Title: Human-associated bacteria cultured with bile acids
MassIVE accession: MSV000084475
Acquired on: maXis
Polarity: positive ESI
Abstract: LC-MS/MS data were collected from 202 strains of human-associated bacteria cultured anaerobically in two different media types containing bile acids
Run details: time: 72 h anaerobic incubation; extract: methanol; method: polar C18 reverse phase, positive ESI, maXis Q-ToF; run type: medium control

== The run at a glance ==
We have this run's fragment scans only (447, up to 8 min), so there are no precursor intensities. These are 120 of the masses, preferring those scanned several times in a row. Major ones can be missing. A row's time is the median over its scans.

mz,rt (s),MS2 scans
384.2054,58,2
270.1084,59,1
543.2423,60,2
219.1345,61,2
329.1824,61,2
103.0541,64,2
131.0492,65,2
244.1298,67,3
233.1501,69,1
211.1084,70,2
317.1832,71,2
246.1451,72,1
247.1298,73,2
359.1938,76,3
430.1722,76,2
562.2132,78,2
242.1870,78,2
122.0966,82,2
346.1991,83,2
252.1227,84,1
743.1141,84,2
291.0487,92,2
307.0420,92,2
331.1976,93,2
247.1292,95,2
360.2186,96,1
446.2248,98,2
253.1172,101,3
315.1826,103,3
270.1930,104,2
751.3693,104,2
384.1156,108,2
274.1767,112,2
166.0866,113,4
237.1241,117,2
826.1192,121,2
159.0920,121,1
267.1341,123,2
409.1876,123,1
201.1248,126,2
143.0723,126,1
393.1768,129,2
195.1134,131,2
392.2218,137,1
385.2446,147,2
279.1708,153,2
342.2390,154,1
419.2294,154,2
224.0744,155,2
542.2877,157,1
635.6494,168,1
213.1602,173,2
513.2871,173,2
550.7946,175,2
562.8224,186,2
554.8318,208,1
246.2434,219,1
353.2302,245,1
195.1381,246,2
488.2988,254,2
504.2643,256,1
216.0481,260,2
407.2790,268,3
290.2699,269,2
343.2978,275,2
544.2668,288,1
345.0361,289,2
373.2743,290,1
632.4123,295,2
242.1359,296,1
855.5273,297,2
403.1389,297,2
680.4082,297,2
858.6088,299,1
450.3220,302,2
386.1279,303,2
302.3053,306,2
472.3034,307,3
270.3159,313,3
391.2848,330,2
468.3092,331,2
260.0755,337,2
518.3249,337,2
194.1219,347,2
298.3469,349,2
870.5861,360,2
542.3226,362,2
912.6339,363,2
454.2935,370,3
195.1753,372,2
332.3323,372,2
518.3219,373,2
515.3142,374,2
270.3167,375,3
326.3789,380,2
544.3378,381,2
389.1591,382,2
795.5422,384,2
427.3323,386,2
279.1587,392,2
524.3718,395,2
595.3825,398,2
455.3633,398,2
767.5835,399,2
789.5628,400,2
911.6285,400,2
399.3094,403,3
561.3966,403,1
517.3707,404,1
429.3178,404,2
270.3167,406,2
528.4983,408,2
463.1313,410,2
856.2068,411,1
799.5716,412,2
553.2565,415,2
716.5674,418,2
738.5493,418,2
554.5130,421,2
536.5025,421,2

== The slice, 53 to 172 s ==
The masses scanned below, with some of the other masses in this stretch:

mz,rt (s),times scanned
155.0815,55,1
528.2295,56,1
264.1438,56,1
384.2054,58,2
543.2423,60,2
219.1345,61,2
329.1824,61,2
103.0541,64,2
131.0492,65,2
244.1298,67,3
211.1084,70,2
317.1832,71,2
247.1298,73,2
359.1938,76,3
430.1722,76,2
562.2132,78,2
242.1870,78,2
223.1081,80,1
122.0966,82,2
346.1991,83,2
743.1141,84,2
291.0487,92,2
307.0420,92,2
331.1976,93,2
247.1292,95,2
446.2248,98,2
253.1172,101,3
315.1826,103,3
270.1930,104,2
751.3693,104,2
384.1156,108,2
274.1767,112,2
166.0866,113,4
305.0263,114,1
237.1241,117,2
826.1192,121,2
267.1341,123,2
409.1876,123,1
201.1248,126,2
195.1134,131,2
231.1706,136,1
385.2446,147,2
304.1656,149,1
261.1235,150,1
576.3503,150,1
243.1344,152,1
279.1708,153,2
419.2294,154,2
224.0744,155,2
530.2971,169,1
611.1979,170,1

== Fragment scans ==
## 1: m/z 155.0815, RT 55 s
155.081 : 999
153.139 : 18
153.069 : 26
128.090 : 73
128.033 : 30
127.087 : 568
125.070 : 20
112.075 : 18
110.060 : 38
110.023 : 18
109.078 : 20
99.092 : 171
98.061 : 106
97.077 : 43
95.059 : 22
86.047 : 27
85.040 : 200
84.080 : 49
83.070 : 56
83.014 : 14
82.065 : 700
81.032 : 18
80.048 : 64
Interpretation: The ion is C7H11N2O2+. Estimated probability 1.00.
Annotated peaks: 82.065 = C5H8N+ (loss of C2H3NO2) | 85.040 = C3H5N2O+ (loss of C4H6O) | 97.077 = C5H9N2+ (loss of C2H2O2) | 98.061 = C5H8NO+ (loss of C2H3NO) | 99.092 = C5H11N2+ (loss of C2O2) | 110.060 = C6H8NO+ (loss of CH3NO) | 127.087 = C6H11N2O+ (loss of CO) | 155.081 = C7H11N2O2+ (precursor)

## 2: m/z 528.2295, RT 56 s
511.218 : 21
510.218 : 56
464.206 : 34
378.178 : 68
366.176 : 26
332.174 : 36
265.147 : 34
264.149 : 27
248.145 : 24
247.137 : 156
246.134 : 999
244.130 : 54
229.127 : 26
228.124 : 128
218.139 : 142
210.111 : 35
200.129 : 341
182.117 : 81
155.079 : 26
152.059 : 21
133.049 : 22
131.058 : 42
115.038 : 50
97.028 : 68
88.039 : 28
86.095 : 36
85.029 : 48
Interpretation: The ion is C21H38NO14+. Estimated probability 0.97.
Annotated peaks: 85.029 = C4H5O2+ | 97.028 = C5H5O2+ | 182.117 = C10H16NO2+ | 218.139 = C10H20NO4+ | 246.134 = C11H20NO5+ | 510.218 = C21H36NO13+ (loss of H2O)

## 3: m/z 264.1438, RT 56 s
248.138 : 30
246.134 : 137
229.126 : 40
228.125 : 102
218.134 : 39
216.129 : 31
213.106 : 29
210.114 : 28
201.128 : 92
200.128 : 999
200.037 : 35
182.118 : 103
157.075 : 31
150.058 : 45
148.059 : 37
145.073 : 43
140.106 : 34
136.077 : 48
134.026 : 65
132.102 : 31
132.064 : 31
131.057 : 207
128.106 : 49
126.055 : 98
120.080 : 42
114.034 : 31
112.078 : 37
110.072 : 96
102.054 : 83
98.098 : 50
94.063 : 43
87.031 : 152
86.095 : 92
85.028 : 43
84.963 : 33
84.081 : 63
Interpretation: Ion C11H22NO6+, likely [M+H]+ of C11H21NO6; structure open. Estimated probability 0.93. Likely class: Carboxylic acids and derivatives.
Structure candidates for C11H21NO6 [M+H]+, most likely first: CC(C)CC(NCC(=O)C(O)C(O)CO)C(=O)O 19% | CC(C)CC(NCC1(O)OCC(O)C1O)C(=O)O (in silico) 16% | none of these 65%
Annotated peaks: 84.081 = C5H10N+ (loss of C6H12O6) | 85.028 = C4H5O2+ (loss of C7H17NO4) | 102.054 = C4H8NO2+ (loss of C7H14O4) | 126.055 = C6H8NO2+ | 128.106 = C7H14NO+ (loss of C4H8O5) | 182.118 = C10H16NO2+ | 200.128 = C10H18NO3+ (loss of CH2O2 + H2O) | 246.134 = C11H20NO5+ (loss of H2O)

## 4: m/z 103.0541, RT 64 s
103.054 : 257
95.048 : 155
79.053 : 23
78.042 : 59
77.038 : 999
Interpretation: The ion is C8H7+. Estimated probability 0.99.
Annotated peaks: 77.038 = C6H5+ (loss of C2H2) | 103.054 = C8H7+ (precursor)

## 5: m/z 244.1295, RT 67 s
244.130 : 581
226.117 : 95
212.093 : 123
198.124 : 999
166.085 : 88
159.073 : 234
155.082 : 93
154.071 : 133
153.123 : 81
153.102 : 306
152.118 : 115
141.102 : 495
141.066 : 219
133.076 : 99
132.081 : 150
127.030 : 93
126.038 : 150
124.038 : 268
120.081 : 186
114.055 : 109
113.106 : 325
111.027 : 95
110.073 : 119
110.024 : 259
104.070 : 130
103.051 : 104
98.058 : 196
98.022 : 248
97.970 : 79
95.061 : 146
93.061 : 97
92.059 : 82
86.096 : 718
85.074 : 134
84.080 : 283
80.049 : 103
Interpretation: The ion is C10H18N3O4+. Estimated probability 0.92.
Annotated peaks: 80.049 = C5H6N+ (loss of C5H12N2O4) | 84.080 = C5H10N+ (loss of C5H8N2O4) | 86.096 = C5H12N+ (loss of C5H6N2O4) | 95.061 = C5H7N2+ (loss of C5H11NO4) | 103.051 = C3H7N2O2+ (loss of C7H11NO2) | 104.070 = C4H10NO2+ (loss of C6H8N2O2) | 110.024 = C5H4NO2+ (loss of C5H14N2O2) | 114.055 = C5H8NO2+ (loss of C5H10N2O2) | 120.081 = C8H10N+ (loss of C2H8N2O4) | 124.038 = C6H6NO2+ (loss of C4H12N2O2) | 132.081 = C9H10N+ | 133.076 = C8H9N2+ | 141.066 = C6H9N2O2+ (loss of C4H9NO2) | 141.102 = C7H13N2O+ (loss of C3H5NO3) | 152.118 = C8H14N3+ (loss of C2H4O4) | 153.102 = C8H13N2O+ (loss of C2H5NO3) | 155.082 = C7H11N2O2+ (loss of C3H7NO2) | 198.124 = C9H16N3O2+ (loss of CH2O2) | 244.130 = C10H18N3O4+ (precursor)

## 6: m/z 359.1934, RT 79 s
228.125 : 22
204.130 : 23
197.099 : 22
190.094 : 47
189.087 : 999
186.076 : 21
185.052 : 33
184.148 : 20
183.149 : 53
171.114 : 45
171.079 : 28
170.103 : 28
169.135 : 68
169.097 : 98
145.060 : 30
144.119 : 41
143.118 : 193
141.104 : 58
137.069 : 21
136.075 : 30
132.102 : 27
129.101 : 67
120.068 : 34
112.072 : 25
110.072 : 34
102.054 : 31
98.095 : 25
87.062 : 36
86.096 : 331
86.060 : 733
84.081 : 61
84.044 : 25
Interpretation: Ion C15H27N4O6+, likely [M+H]+ of C15H26N4O6; structure open. Estimated probability 0.95.
Structure candidates for C15H26N4O6 [M+H]+, most likely first: CC(C)CC(NC(=O)CN)C(=O)N1CC(O)CC1C(=O)NCC(=O)O (in silico) 10% | CCC(C)C(NC(=O)CN)C(=O)N1CC(O)CC1C(=O)NCC(=O)O (in silico) 4% | none of these 86%
Annotated peaks: 84.081 = C5H10N+ | 86.060 = C4H8NO+ | 86.096 = C5H12N+ | 129.101 = C6H13N2O+ | 143.118 = C7H15N2O+ | 169.097 = C8H13N2O2+ (loss of C7H14N2O4) | 183.149 = C10H19N2O+ (loss of C5H8N2O5) | 189.087 = C7H13N2O4+ (loss of C8H14N2O2)

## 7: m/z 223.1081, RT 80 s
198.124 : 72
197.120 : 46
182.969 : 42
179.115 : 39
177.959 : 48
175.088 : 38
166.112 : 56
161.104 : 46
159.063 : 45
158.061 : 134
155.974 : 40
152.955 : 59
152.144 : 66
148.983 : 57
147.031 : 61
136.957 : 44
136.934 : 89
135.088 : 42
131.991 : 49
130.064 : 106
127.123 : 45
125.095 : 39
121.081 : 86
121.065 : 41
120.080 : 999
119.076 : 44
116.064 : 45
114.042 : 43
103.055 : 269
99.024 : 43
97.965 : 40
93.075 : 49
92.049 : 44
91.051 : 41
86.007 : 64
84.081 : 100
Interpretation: Ion C11H15N2O3+, likely [M+H]+ of C11H14N2O3; structure open. Estimated probability 0.97.
Annotated peaks: 84.081 = C5H10N+ (loss of C6H5NO3) | 92.049 = C6H6N+ (loss of C5H9NO3) | 103.055 = C8H7+ (loss of C3H8N2O3) | 120.080 = C8H10N+ (loss of C3H5NO3) | 121.065 = C8H9O+ (loss of C3H6N2O2) | 130.064 = C9H8N+ (loss of C2H7NO3)

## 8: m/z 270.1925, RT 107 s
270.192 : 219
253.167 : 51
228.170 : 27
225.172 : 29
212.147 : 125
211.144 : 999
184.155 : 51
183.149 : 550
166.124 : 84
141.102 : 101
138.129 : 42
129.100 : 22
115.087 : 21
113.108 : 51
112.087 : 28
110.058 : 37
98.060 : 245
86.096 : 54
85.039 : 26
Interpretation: Ion C12H24N5O2+, likely [M+H]+ of C12H23N5O2; structure open. Estimated probability 0.97. Likely class: Carboxylic acids and derivatives.
Structure candidates for C12H23N5O2 [M+H]+, most likely first: cyclo(L-Leu-Arg), CC(C)CC1NC(=O)C(CCCNC(=N)N)NC1=O 44% | CCC(C)C1NC(=O)C(CCCNC(=N)N)NC1=O (in silico) 7% | none of these 49%
Annotated peaks: 86.096 = C5H12N+ (loss of C7H12N4O2) | 98.060 = C5H8NO+ (loss of C7H16N4O) | 141.102 = C7H13N2O+ (loss of C5H11N3O) | 183.149 = C10H19N2O+ (loss of C2H5N3O) | 211.144 = C11H19N2O2+ (loss of CH5N3) | 270.192 = C12H24N5O2+ (precursor)

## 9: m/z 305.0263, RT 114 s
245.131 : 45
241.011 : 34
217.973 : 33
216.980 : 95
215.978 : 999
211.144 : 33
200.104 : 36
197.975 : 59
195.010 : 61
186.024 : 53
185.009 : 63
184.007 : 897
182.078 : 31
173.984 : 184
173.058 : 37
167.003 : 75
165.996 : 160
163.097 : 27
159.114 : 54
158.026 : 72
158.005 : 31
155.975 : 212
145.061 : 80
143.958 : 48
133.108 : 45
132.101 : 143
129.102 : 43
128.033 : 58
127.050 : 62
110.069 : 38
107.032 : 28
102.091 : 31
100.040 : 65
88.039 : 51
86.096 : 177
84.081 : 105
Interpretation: Ion C10H13N2O5S2+, likely [M+H]+ of C10H12N2O5S2; structure open. Estimated probability 0.92.
Structure candidates for C10H12N2O5S2 [M+H]+, most likely first: NC(CSCCC(=O)c1nc(C(=O)O)cs1)C(=O)O (in silico) 22% | none of these 78%
Annotated peaks: 84.081 = C5H10N+ | 88.039 = C3H6NO2+ | 100.040 = C4H6NO2+ | 127.050 = C5H7N2O2+ (loss of C5H6O3S2) | 128.033 = C5H6NO3+ (loss of C5H7NO2S2) | 143.958 = C4H2NOS2+ (loss of C6H11NO4) | 145.061 = C5H9N2O3+ (loss of C5H4O2S2) | 158.026 = C6H8NO2S+ (loss of C4H5NO3S) | 165.996 = C7H4NO2S+ (loss of C3H9NO3S) | 184.007 = C7H6NO3S+ (loss of C3H7NO2S) | 215.978 = C7H6NO3S2+ (loss of C3H7NO2)

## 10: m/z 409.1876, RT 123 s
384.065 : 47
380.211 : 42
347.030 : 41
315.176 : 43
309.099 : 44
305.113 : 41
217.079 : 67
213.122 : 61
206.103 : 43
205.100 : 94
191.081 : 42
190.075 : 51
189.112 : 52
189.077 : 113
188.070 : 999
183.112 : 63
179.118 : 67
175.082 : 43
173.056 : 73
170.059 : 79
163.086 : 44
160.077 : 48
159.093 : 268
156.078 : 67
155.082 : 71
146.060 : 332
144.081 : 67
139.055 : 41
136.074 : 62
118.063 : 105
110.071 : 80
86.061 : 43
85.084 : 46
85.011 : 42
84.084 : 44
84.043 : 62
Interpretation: Ion C22H25N4O4+, likely [M+H]+ of C22H24N4O4; structure open. Estimated probability 0.96.
Structure candidates for C22H24N4O4 [M+H]+, most likely first: NCC(=O)NC(Cc1ccccc1)C(=O)NC(Cc1c[nH]c2ccccc12)C(=O)O 12% | none of these 88%
Annotated peaks: 86.061 = C4H8NO+ | 110.071 = C5H8N3+ | 139.055 = C11H7+ | 144.081 = C10H10N+ | 146.060 = C9H8NO+ | 155.082 = C7H11N2O2+ | 163.086 = C9H11N2O+ | 173.056 = C6H9N2O4+ | 175.082 = C5H11N4O3+ | 179.118 = C10H15N2O+ | 183.112 = C9H15N2O2+ | 188.070 = C11H10NO2+ | 189.077 = C9H9N4O+ | 191.081 = C10H11N2O2+ | 205.100 = C16H13+ | 309.099 = C16H13N4O3+ (loss of C6H12O)

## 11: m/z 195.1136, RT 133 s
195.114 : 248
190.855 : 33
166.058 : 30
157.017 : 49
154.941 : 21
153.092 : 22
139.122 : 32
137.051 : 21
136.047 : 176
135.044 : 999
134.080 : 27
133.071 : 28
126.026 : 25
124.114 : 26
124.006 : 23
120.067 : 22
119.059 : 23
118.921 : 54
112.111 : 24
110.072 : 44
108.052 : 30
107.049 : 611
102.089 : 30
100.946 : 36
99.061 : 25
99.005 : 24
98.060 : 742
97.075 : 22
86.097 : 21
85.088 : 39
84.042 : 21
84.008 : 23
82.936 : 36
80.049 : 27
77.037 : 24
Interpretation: The ion is C10H15N2O2+. Estimated probability 1.00.
Annotated peaks: 98.060 = C5H8NO+ (loss of C5H7NO) | 107.049 = C7H7O+ (loss of C3H8N2O) | 135.044 = C8H7O2+ (loss of C2H8N2) | 195.114 = C10H15N2O2+ (precursor)

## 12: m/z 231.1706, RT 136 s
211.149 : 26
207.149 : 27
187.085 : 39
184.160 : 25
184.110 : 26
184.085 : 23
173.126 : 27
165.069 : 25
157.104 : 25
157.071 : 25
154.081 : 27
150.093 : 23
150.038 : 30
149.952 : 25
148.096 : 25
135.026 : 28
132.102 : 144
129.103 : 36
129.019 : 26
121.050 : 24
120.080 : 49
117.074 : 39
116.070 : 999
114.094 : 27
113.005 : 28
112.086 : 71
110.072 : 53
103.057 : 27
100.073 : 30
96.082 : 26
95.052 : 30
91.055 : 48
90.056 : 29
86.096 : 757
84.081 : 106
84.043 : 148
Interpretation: Ion C11H23N2O3+, likely [M+H]+ of C11H22N2O3; structure open. Estimated probability 0.93.
Annotated peaks: 84.043 = C4H6NO+ (loss of C7H17NO2) | 84.081 = C5H10N+ (loss of C6H13NO3) | 86.096 = C5H12N+ (loss of C6H11NO3) | 116.070 = C5H10NO2+ (loss of C6H13NO) | 120.080 = C8H10N+ | 132.102 = C6H14NO2+ (loss of C5H9NO)

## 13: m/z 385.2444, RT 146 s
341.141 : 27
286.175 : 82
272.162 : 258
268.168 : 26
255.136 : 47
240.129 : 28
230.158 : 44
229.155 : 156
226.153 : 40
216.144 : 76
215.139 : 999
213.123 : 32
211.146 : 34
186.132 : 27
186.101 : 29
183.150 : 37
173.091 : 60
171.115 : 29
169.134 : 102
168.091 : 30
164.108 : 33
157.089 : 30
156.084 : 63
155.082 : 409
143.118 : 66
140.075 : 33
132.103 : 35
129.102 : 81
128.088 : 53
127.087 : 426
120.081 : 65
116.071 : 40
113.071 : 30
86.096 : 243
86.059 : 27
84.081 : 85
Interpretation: Ion C18H33N4O5+, likely [M+H]+ of C18H32N4O5; structure open. Estimated probability 0.99.
Structure candidates for C18H32N4O5 [M+H]+, most likely first: CC(C)CC(N)C(=O)NCC(=O)N1CCCC1C(=O)NC(C(=O)O)C(C)C (in silico) 9% | CCC(C)C(N)C(=O)NCC(=O)N1CCCC1C(=O)NC(C(=O)O)C(C)C (in silico) 6% | none of these 85%
Annotated peaks: 84.081 = C5H10N+ | 86.096 = C5H12N+ | 116.071 = C5H10NO2+ | 120.081 = C8H10N+ | 127.087 = C6H11N2O+ | 129.102 = C6H13N2O+ | 143.118 = C7H15N2O+ | 169.134 = C9H17N2O+ | 173.091 = C7H13N2O3+ | 215.139 = C10H19N2O3+ (loss of C8H14N2O2) | 229.155 = C11H21N2O3+ (loss of C7H12N2O2) | 286.175 = C13H24N3O4+ (loss of C5H9NO)

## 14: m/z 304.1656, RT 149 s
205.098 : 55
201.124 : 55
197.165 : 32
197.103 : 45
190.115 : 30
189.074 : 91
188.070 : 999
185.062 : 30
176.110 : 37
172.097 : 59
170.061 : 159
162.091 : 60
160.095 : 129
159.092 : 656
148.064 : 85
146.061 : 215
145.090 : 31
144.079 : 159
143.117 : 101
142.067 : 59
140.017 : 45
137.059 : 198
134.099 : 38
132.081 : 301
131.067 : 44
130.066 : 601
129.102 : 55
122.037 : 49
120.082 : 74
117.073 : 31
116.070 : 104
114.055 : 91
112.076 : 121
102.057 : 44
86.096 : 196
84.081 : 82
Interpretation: Ion C16H22N3O3+, likely [M+H]+ of C16H21N3O3; structure open. Estimated probability 0.96. Likely class: Carboxylic acids and derivatives.
Structure candidates for C16H21N3O3 [M+H]+, most likely first: Val-trp, CC(C)C(N)C(=O)NC(Cc1c[nH]c2ccccc12)C(=O)O 14% | tryptophylvaline, CC(C)C(NC(=O)C(N)Cc1c[nH]c2ccccc12)C(=O)O 10% | none of these 76%
Annotated peaks: 84.081 = C5H10N+ | 86.096 = C5H12N+ | 112.076 = C6H10NO+ (loss of C10H12N2O2) | 114.055 = C5H8NO2+ (loss of C11H14N2O) | 116.070 = C5H10NO2+ (loss of C11H12N2O) | 129.102 = C6H13N2O+ (loss of C10H9NO2) | 130.066 = C9H8N+ (loss of C7H14N2O3) | 132.081 = C9H10N+ (loss of C7H12N2O3) | 137.059 = C8H9O2+ (loss of C8H13N3O) | 143.117 = C7H15N2O+ (loss of C9H7NO2) | 159.092 = C10H11N2+ (loss of C6H11NO3) | 162.091 = C10H12NO+ (loss of C6H10N2O2) | 172.097 = C8H14NO3+ (loss of C8H8N2) | 188.070 = C11H10NO2+ (loss of C5H12N2O) | 201.124 = C9H17N2O3+ (loss of C7H5N)

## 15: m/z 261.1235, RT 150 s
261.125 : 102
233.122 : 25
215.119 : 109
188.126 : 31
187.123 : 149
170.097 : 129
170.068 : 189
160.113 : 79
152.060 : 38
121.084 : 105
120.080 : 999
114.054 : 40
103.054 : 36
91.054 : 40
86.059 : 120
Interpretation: [M+H]+ of C14H16N2O3. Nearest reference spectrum cyclo(Phe-4-Hyp), O=C1NC(Cc2ccccc2)C(=O)N2CC(O)CC12; the fit is partial, so an isomer is as likely. Could also be cyclo(-L-Phe-D-6-Hyp) (O=C1C(Cc2ccccc2)NC(=O)C2(O)CCCN12).
Annotated peaks: 103.054 = C8H7+ (loss of C6H10N2O3) | 120.080 = C8H10N+ (loss of C6H7NO3) | 170.068 = C7H10N2O3+• | 187.123 = C12H15N2+ (loss of C2H2O3) | 215.119 = C13H15N2O+ (loss of CH2O2) | 261.125 = C14H17N2O3+ (precursor)

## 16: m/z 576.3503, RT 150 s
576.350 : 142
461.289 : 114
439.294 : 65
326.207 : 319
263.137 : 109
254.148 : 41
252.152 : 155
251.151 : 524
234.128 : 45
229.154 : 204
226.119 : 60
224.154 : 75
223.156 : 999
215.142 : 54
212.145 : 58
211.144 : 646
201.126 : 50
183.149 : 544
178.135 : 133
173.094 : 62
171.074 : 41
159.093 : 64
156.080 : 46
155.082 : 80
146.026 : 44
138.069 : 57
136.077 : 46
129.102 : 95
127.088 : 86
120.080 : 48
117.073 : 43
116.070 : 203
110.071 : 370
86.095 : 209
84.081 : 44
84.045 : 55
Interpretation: Ion C28H46N7O6+, likely [M+H]+ of C28H45N7O6; structure open. Estimated probability 0.96.
Structure candidates for C28H45N7O6 [M+H]+, most likely first: CC(C)CC(NC(=O)C1CCCN1C(=O)C(CC(C)C)NC(=O)C(N)Cc1cnc[nH]1)C(=O)N1CCCC1C(=O)O 13% | CCC(C)C(NC(=O)C1CCCN1C(=O)C(NC(=O)C(N)Cc1cnc[nH]1)C(C)CC)C(=O)N1CCCC1C(=O)O (in silico) 4% | CCC(C)C(NC(=O)C(N)Cc1cnc[nH]1)C(=O)N1CCCC1C(=O)NC(CC(C)C)C(=O)N1CCCC1C(=O)O (in silico) 3% | none of these 80%
Annotated peaks: 84.045 = C4H6NO+ | 84.081 = C5H10N+ | 110.071 = C5H8N3+ | 116.070 = C5H10NO2+ | 129.102 = C6H13N2O+ | 155.082 = C7H11N2O2+ | 156.080 = C11H10N+ | 178.135 = C12H18O+• | 183.149 = C10H19N2O+ | 211.144 = C11H19N2O2+ | 215.142 = C15H19O+ | 223.156 = C13H21NO2+• | 226.119 = C10H16N3O3+ | 229.154 = C11H21N2O3+ | 234.128 = C17H16N+ | 251.151 = C12H19N4O2+ | 326.207 = C16H28N3O4+ | 576.350 = C28H46N7O6+ (precursor)

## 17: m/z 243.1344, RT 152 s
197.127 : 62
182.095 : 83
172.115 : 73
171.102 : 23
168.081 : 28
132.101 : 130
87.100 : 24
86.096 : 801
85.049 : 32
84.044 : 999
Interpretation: The ion is C11H19N2O4+. Estimated probability 1.00. Likely class: Carboxylic acids and derivatives.
Annotated peaks: 84.044 = C4H6NO+ (loss of C7H13NO3) | 86.096 = C5H12N+ (loss of C6H7NO4) | 132.101 = C6H14NO2+ (loss of C5H5NO2) | 197.127 = C10H17N2O2+ (loss of CH2O2)

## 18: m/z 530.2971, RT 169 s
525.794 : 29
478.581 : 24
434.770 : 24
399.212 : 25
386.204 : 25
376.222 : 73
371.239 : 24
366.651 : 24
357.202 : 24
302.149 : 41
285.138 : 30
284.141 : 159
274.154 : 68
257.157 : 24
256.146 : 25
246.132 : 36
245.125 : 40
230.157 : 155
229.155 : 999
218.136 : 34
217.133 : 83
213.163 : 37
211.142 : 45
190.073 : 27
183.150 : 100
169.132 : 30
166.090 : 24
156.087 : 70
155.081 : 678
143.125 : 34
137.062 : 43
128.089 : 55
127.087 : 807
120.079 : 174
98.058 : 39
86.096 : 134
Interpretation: Ion C27H40N5O6+, likely [M+H]+ of C27H39N5O6; structure open. Estimated probability 0.95.
Structure candidates for C27H39N5O6 [M+H]+, most likely first: CCC(C)C(NC(=O)C1CCCN1C(=O)C(Cc1ccccc1)NC(=O)C1CCCN1C(=O)CN)C(=O)O 49% | CC(C)CC(NC(=O)C1CCCN1C(=O)C(Cc1ccccc1)NC(=O)C1CCCN1C(=O)CN)C(=O)O 21% | none of these 30%
Annotated peaks: 86.096 = C5H12N+ | 127.087 = C6H11N2O+ | 155.081 = C7H11N2O2+ | 183.150 = C10H19N2O+ | 217.133 = C13H17N2O+ | 229.155 = C11H21N2O3+ | 274.154 = C15H20N3O2+ | 284.141 = C18H20O3+• | 302.149 = C16H20N3O3+ | 376.222 = C20H30N3O4+ (loss of C7H10N2O2)

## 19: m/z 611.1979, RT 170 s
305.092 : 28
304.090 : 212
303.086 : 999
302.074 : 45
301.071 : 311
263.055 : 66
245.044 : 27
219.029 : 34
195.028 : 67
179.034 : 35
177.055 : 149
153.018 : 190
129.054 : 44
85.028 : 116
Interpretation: [M+H]+ of Hesperidin (C28H34O15); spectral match. COc1ccc(C2CC(=O)c3c(O)cc(OC4OC(COC5OC(C)C(O)C(O)C5O)C(O)C(O)C4O)cc3O2)cc1O Alternative with the same formula: Neohesperidin (COc1ccc(C2CC(=O)c3c(O)cc(OC4OC(CO)C(O)C(O)C4OC4OC(C)C(O)C(O)C4O)cc3O2)cc1O).
Annotated peaks: 85.028 = C4H5O2+ | 129.054 = C6H9O3+ | 153.018 = C7H5O4+ | 177.055 = C10H9O3+ | 179.034 = C9H7O4+ | 195.028 = C9H7O5+ | 219.029 = C11H7O5+ | 245.044 = C13H9O5+ | 263.055 = C13H11O6+ | 301.071 = C16H13O6+ | 303.086 = C16H15O6+

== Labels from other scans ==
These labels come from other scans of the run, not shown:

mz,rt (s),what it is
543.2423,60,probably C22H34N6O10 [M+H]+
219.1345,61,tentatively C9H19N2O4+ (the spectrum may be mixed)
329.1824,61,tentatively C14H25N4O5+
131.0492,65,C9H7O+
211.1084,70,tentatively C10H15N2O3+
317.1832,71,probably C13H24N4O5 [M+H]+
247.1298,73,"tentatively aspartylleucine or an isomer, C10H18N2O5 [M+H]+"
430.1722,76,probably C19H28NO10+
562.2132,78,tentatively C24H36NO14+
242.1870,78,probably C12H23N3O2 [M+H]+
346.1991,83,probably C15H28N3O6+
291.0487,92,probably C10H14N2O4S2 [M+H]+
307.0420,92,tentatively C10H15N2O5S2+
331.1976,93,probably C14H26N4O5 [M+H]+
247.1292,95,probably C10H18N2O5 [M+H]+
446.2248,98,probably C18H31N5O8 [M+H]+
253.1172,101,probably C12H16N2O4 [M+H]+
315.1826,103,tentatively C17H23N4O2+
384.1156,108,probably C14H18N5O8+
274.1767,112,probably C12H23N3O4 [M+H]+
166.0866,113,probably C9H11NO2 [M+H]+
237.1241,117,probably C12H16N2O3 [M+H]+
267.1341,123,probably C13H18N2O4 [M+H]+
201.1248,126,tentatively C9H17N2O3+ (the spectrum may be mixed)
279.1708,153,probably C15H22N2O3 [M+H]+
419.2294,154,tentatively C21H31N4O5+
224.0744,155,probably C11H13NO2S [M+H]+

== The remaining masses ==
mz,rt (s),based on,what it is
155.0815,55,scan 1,C7H11N2O2+
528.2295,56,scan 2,C21H38NO14+
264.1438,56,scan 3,probably C11H21NO6 [M+H]+
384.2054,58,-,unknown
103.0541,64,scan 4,C8H7+
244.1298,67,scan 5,C10H18N3O4+
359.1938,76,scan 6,probably C15H26N4O6 [M+H]+
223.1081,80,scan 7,probably C11H14N2O3 [M+H]+
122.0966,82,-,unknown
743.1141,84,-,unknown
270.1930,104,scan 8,probably C12H23N5O2 [M+H]+
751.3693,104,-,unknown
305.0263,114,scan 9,probably C10H12N2O5S2 [M+H]+
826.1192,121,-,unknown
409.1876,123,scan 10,probably C22H24N4O4 [M+H]+
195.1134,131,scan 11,C10H15N2O2+
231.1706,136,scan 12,probably C11H22N2O3 [M+H]+
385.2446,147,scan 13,probably C18H32N4O5 [M+H]+
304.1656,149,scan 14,probably C16H21N3O3 [M+H]+
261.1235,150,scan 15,"tentatively cyclo(Phe-4-Hyp) or an isomer, C14H16N2O3 [M+H]+"
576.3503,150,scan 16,probably C28H45N7O6 [M+H]+
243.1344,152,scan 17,C11H19N2O4+
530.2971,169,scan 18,probably C27H39N5O6 [M+H]+
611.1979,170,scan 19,"putatively Hesperidin or an isomer, C28H34O15 [M+H]+"